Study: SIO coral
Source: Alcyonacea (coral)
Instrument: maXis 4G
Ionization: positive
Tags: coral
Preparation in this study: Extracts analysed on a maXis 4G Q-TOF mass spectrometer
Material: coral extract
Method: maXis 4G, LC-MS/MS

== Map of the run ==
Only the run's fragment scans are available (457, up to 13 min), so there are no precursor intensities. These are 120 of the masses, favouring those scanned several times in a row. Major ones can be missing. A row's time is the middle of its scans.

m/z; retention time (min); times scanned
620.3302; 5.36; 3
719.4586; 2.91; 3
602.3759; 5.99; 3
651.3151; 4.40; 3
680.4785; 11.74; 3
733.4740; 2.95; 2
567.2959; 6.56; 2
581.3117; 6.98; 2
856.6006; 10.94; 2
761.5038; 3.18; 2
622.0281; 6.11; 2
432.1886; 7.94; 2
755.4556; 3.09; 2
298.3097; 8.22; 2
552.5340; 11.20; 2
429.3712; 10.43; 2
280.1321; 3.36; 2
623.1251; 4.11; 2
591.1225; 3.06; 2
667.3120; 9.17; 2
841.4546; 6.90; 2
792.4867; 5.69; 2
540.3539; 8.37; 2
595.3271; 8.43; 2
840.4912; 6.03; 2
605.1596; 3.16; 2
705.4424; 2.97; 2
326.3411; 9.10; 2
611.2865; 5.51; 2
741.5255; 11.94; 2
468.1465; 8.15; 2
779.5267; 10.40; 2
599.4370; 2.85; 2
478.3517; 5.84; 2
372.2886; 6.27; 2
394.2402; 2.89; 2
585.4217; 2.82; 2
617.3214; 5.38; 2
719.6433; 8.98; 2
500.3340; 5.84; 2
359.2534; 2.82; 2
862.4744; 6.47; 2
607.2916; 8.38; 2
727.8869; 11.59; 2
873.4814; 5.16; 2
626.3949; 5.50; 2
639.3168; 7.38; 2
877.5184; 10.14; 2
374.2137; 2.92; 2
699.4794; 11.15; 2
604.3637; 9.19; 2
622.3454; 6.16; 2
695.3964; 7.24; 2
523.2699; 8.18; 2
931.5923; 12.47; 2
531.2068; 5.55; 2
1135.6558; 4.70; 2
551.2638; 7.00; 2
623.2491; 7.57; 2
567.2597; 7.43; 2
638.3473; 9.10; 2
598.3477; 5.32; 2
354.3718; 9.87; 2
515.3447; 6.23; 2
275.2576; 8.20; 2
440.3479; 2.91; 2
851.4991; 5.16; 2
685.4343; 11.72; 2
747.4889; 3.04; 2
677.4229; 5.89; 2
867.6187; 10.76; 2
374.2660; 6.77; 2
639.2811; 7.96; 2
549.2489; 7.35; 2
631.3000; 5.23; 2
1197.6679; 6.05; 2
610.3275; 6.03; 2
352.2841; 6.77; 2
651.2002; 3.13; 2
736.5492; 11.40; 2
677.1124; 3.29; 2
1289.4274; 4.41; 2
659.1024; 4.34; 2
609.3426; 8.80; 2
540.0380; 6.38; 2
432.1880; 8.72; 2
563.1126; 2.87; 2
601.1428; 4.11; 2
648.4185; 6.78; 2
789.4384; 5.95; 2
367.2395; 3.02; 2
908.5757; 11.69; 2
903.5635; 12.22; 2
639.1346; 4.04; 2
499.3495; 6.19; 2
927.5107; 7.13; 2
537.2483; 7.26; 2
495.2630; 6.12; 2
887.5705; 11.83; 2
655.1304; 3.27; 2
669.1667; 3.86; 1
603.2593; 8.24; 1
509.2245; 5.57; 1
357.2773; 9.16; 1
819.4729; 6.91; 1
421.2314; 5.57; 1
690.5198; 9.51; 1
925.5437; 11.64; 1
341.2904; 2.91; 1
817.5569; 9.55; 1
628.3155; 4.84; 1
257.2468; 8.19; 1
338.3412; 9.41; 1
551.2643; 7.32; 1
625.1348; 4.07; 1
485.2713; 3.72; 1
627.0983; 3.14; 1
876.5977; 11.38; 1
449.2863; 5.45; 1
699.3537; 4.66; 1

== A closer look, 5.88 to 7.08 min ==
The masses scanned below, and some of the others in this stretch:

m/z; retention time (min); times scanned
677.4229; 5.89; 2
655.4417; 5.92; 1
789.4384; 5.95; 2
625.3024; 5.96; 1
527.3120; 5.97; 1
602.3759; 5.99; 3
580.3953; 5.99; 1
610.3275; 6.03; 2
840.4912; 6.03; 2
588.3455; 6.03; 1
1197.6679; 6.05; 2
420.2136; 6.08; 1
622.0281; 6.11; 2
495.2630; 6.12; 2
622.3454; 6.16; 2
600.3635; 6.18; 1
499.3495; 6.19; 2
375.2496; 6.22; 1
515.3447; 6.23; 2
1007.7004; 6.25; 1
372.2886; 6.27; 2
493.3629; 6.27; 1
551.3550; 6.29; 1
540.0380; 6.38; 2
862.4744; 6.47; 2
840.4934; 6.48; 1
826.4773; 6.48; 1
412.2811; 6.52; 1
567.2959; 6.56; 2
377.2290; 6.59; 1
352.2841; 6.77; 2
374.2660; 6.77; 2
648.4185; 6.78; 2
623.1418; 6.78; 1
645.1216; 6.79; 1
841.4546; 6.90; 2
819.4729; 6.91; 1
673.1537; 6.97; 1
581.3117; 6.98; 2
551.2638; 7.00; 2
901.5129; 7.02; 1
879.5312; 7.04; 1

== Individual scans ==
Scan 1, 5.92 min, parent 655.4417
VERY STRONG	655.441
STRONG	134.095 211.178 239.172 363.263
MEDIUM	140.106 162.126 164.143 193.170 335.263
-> Small ions: 164.143 C11H18N+, 134.095 C9H12N+.

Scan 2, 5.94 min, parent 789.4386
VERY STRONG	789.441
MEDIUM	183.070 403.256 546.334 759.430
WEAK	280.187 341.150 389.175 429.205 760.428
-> Tentative composition C41H66NaO13+.

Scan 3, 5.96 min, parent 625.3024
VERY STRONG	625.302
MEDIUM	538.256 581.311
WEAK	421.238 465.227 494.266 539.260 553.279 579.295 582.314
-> Likely formula C36H40N4O6 ([M+H]+, ion C36H41N4O6+). Class: Tetrapyrroles and derivatives.

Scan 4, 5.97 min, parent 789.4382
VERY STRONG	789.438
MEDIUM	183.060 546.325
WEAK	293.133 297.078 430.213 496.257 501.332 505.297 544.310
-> Tentative composition C41H66NaO13+. This scan alone may not settle the call.

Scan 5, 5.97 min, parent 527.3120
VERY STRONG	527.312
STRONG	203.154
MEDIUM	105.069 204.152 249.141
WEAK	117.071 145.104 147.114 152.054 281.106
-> Small ions: 105.069 C8H9+.

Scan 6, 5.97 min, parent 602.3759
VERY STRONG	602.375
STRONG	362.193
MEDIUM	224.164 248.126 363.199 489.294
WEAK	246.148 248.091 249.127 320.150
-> Ranked ion formulas (unconfirmed): C29H58NNaO8P+ 0.23.

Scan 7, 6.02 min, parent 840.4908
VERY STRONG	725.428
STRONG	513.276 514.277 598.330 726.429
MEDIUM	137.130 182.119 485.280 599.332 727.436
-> Tentative composition C45H70N5O8S+.

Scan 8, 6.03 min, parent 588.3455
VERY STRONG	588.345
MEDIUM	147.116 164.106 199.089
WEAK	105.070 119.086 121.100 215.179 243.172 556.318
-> Mass differences fit CH4O to 556.318. Small ions: 147.116 C11H15+, 121.100 C9H13+, 105.070 C8H9+.

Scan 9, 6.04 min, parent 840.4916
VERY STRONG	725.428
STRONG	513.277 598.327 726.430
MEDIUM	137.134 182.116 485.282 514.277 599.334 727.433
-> Likely formula C45H69N5O8S ([M+H]+, ion C45H70N5O8S+).
Structure candidates for C45H69N5O8S [M+H]+, most likely first: Apratoxin A, CCC(C)C1C(=O)N2CCCC2C(=O)OC(C(C)(C)C)CC(C)CC(O)C(C)C2=NC(C=C(C)C(=O)NC(Cc3ccc(OC)cc3)C(=O)N(C)C(C)C(=O)N1C)CS2 0.43 | COc1ccc(CC2NC(=O)C(C)=CC3CSC(=N3)C(C)C(O)CC(C)CC(C(C)(C)C)OC(=O)C3CCCN3C(=O)C(CC(C)C)N(C)C(=O)C(C)N(C)C2=O)cc1 0.05 | other 0.52

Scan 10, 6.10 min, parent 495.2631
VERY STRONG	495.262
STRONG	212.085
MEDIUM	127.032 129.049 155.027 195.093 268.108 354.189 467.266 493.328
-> Mass differences fit CO to 467.266.

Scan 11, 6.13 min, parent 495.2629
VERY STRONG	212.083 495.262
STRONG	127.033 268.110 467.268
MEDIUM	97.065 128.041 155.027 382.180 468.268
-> Mass differences fit CO to 467.268. Small ions: 97.065 C6H9O+.

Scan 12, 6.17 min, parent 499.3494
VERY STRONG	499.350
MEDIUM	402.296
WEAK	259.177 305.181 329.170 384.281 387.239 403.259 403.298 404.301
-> Tentative composition C28H48N2NaO4+.

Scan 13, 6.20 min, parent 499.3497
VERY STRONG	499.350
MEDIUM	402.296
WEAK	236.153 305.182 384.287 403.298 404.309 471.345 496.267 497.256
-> Tentative composition C28H48N2NaO4+.

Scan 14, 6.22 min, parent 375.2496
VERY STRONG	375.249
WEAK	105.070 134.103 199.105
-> Tentative composition C21H36NaO4+. This scan alone may not settle the call.

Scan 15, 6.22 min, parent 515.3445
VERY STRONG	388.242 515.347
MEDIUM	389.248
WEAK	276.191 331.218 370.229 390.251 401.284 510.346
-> Tentative composition C28H48N2NaO5+. This scan alone may not settle the call.
Structure candidates for C28H48N2O5 [M+Na]+, most likely first: Kanamienamide, CCC(=CC(=O)N(C)C=CCCCC1CCC(C)CC(C)C(=O)N(C)C(CC(C)C)C(=O)O1)OC 0.30 | other 0.70

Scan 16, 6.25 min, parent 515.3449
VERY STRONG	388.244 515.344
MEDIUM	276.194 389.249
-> Likely formula C28H48N2O5 ([M+Na]+, ion C28H48N2NaO5+).
Structure candidates for C28H48N2O5 [M+Na]+, most likely first: Kanamienamide, CCC(=CC(=O)N(C)C=CCCCC1CCC(C)CC(C)C(=O)N(C)C(CC(C)C)C(=O)O1)OC 0.48 | other 0.52

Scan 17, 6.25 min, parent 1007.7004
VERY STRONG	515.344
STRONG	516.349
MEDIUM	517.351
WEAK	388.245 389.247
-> Elutes with scan 16, and the two masses fit one molecule, C28H48N2O5, as [M+Na]+ there and [2M+Na]+ here. That would make the ion C56H96N4NaO10+.

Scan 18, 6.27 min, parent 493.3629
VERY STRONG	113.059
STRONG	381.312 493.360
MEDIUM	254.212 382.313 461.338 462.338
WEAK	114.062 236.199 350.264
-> Comes out with scan 16, and together they fit one molecule, C28H48N2O5, as [M+Na]+ there and [M+H]+ here. The ion is then C28H49N2O5+.
Structure candidates for C28H48N2O5 [M+H]+, most likely first: Kanamienamide, CCC(=CC(=O)N(C)C=CCCCC1CCC(C)CC(C)C(=O)N(C)C(CC(C)C)C(=O)O1)OC 0.20 | other 0.80

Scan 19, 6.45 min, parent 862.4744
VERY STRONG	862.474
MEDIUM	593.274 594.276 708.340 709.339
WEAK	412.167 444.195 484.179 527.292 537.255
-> [M+Na]+ of C45H69N5O8S; a weak lead is Apratoxin A, CCC(C)C1C(=O)N2CCCC2C(=O)OC(C(C)(C)C)CC(C)CC(O)C(C)C2=NC(C=C(C)C(=O)NC(Cc3ccc(OC)cc3)C(=O)N(C)C(C)C(=O)N1C)CS2 or something close to it. Another ion of the same compound would help confirm this.

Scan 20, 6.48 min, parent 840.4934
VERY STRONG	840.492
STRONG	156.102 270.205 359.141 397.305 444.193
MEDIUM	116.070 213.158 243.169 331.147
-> Comes out with scan 19, and the two masses fit one molecule, C45H69N5O8S, as [M+Na]+ there and [M+H]+ here. [M+H]+ of C45H69N5O8S; probably Apratoxin A, CCC(C)C1C(=O)N2CCCC2C(=O)OC(C(C)(C)C)CC(C)CC(O)C(C)C2=NC(C=C(C)C(=O)NC(Cc3ccc(OC)cc3)C(=O)N(C)C(C)C(=O)N1C)CS2 or a near isomer. Class: Peptidomimetics.

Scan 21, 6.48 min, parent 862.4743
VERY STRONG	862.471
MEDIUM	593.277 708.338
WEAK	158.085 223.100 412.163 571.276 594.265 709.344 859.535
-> Comes out with scan 20, and together they fit one molecule, C45H69N5O8S, as [M+H]+ there and [M+Na]+ here. [M+Na]+ of C45H69N5O8S; probably Apratoxin A, CCC(C)C1C(=O)N2CCCC2C(=O)OC(C(C)(C)C)CC(C)CC(O)C(C)C2=NC(C=C(C)C(=O)NC(Cc3ccc(OC)cc3)C(=O)N(C)C(C)C(=O)N1C)CS2 or a near isomer. Class: Peptidomimetics.

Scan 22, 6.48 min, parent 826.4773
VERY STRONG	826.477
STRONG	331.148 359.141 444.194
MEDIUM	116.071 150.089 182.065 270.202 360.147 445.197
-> Likely formula C44H67N5O8S ([M+H]+, ion C44H68N5O8S+). Class: Peptidomimetics.
Structure candidates for C44H67N5O8S [M+H]+, most likely first: apratoxin B, CCC(C)C1NC(=O)C(C)N(C)C(=O)C(Cc2ccc(OC)cc2)NC(=O)C(C)=CC2CSC(=N2)C(C)C(O)CC(C)CC(C(C)(C)C)OC(=O)C2CCCN2C1=O 0.20 | COc1ccc(CC2NC(=O)C(C)=CC3CSC(=N3)C(C)C(O)CC(C)CC(C(C)(C)C)OC(=O)C3CCCN3C(=O)C(C(C)C)N(C)C(=O)C(C)N(C)C2=O)cc1 0.19 | Apratoxin C, CCC(C)C1C(=O)N2CCCC2C(=O)OC(C(C)C)CC(C)CC(O)C(C)C2=NC(C=C(C)C(=O)NC(Cc3ccc(OC)cc3)C(=O)N(C)C(C)C(=O)N1C)CS2 0.18 | other 0.43

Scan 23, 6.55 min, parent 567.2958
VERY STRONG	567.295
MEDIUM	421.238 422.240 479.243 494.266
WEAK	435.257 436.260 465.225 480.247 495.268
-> Mass differences fit C6H10O4 to 421.238. Likely formula C34H38N4O4 ([M+H]+, ion C34H39N4O4+).

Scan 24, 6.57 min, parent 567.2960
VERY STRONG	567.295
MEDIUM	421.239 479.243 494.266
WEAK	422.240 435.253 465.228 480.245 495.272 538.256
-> Mass differences fit C5H8O4 to 435.253, C6H10O4 to 421.239. Likely formula C34H38N4O4 ([M+H]+, ion C34H39N4O4+).

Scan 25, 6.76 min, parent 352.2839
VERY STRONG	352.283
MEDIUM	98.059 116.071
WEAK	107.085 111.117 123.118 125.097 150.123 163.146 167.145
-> The ion is C21H38NO3+. This scan alone may not settle the call.

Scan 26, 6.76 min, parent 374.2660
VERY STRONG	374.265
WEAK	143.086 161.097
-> The ion is C21H37NNaO3+. Another ion of the same compound would help confirm this.

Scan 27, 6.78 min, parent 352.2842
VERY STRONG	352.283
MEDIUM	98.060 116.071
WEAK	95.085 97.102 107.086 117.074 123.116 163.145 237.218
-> The ion is C21H38NO3+.

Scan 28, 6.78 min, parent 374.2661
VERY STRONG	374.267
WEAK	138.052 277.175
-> The ion is C21H37NNaO3+. Another ion of the same compound would help confirm this.

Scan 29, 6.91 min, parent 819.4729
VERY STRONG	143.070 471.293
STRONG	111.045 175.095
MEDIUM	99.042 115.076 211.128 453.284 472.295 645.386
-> Small ions: 143.070 C7H11O3+, 115.076 C6H11O2+.

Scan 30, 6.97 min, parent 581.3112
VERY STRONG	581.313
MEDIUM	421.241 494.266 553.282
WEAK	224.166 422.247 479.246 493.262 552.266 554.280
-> Likely formula C35H40N4O4 ([M+H]+, ion C35H41N4O4+). This scan alone may not settle the call.

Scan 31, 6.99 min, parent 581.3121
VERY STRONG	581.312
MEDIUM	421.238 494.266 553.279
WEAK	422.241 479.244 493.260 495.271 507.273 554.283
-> Mass differences fit C2H4 to 553.279. Likely formula C35H40N4O4 ([M+H]+, ion C35H41N4O4+).

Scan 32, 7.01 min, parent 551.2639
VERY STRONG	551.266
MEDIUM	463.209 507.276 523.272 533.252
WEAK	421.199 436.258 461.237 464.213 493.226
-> Mass differences fit H2O to 533.252. Tentative composition C33H35N4O4+.

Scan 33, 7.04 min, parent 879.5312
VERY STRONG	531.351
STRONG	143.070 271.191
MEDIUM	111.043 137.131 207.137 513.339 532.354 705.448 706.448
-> Small ions: 137.131 C10H17+.

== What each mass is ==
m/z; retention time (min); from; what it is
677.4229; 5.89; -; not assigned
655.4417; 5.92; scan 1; not assigned
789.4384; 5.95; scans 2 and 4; tentatively C41H66NaO13+
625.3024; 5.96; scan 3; probably C36H40N4O6 [M+H]+
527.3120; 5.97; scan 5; not assigned
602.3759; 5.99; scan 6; not assigned
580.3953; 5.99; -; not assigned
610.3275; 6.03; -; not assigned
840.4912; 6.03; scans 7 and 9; probably C45H69N5O8S [M+H]+
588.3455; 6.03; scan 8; not assigned
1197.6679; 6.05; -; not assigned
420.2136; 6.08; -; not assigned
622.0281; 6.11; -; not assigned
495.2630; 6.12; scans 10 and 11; not assigned
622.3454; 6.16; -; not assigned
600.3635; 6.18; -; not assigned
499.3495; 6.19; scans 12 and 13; tentatively C28H48N2NaO4+
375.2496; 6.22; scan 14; tentatively C21H36NaO4+
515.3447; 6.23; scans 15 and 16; probably C28H48N2O5 [M+Na]+
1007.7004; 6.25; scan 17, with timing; probably [2M+Na]+ of the molecule that gives 515.3447 (C28H48N2O5)
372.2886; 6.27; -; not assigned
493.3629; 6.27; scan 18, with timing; probably [M+H]+ of the molecule that gives 515.3447 (C28H48N2O5)
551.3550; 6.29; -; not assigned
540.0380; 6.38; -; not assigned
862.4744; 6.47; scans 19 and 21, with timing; probably [M+Na]+ of the molecule that gives 840.4934 (likely Apratoxin A or an isomer)
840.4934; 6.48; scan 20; likely Apratoxin A or an isomer, C45H69N5O8S [M+H]+
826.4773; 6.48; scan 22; probably C44H67N5O8S [M+H]+
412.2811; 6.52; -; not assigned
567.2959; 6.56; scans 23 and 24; probably C34H38N4O4 [M+H]+
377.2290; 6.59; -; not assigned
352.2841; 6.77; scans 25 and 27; probably C21H38NO3+
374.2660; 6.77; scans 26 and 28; probably C21H37NNaO3+
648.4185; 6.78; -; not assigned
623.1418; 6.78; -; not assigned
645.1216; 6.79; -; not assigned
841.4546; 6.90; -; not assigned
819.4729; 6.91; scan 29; not assigned
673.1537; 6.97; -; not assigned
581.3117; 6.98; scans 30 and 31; probably C35H40N4O4 [M+H]+
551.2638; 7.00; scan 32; tentatively C33H35N4O4+
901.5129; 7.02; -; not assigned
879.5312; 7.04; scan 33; not assigned

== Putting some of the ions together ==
- At 6.23 min, 3 masses probably come from one molecule, C28H48N2O5: 515.3447 [M+Na]+, 493.3629 [M+H]+ and 1007.7004 [2M+Na]+.
- At 6.48 min, 2 masses probably come from one molecule, likely Apratoxin A or an isomer (C45H69N5O8S): 840.4934 [M+H]+ and 862.4744 [M+Na]+.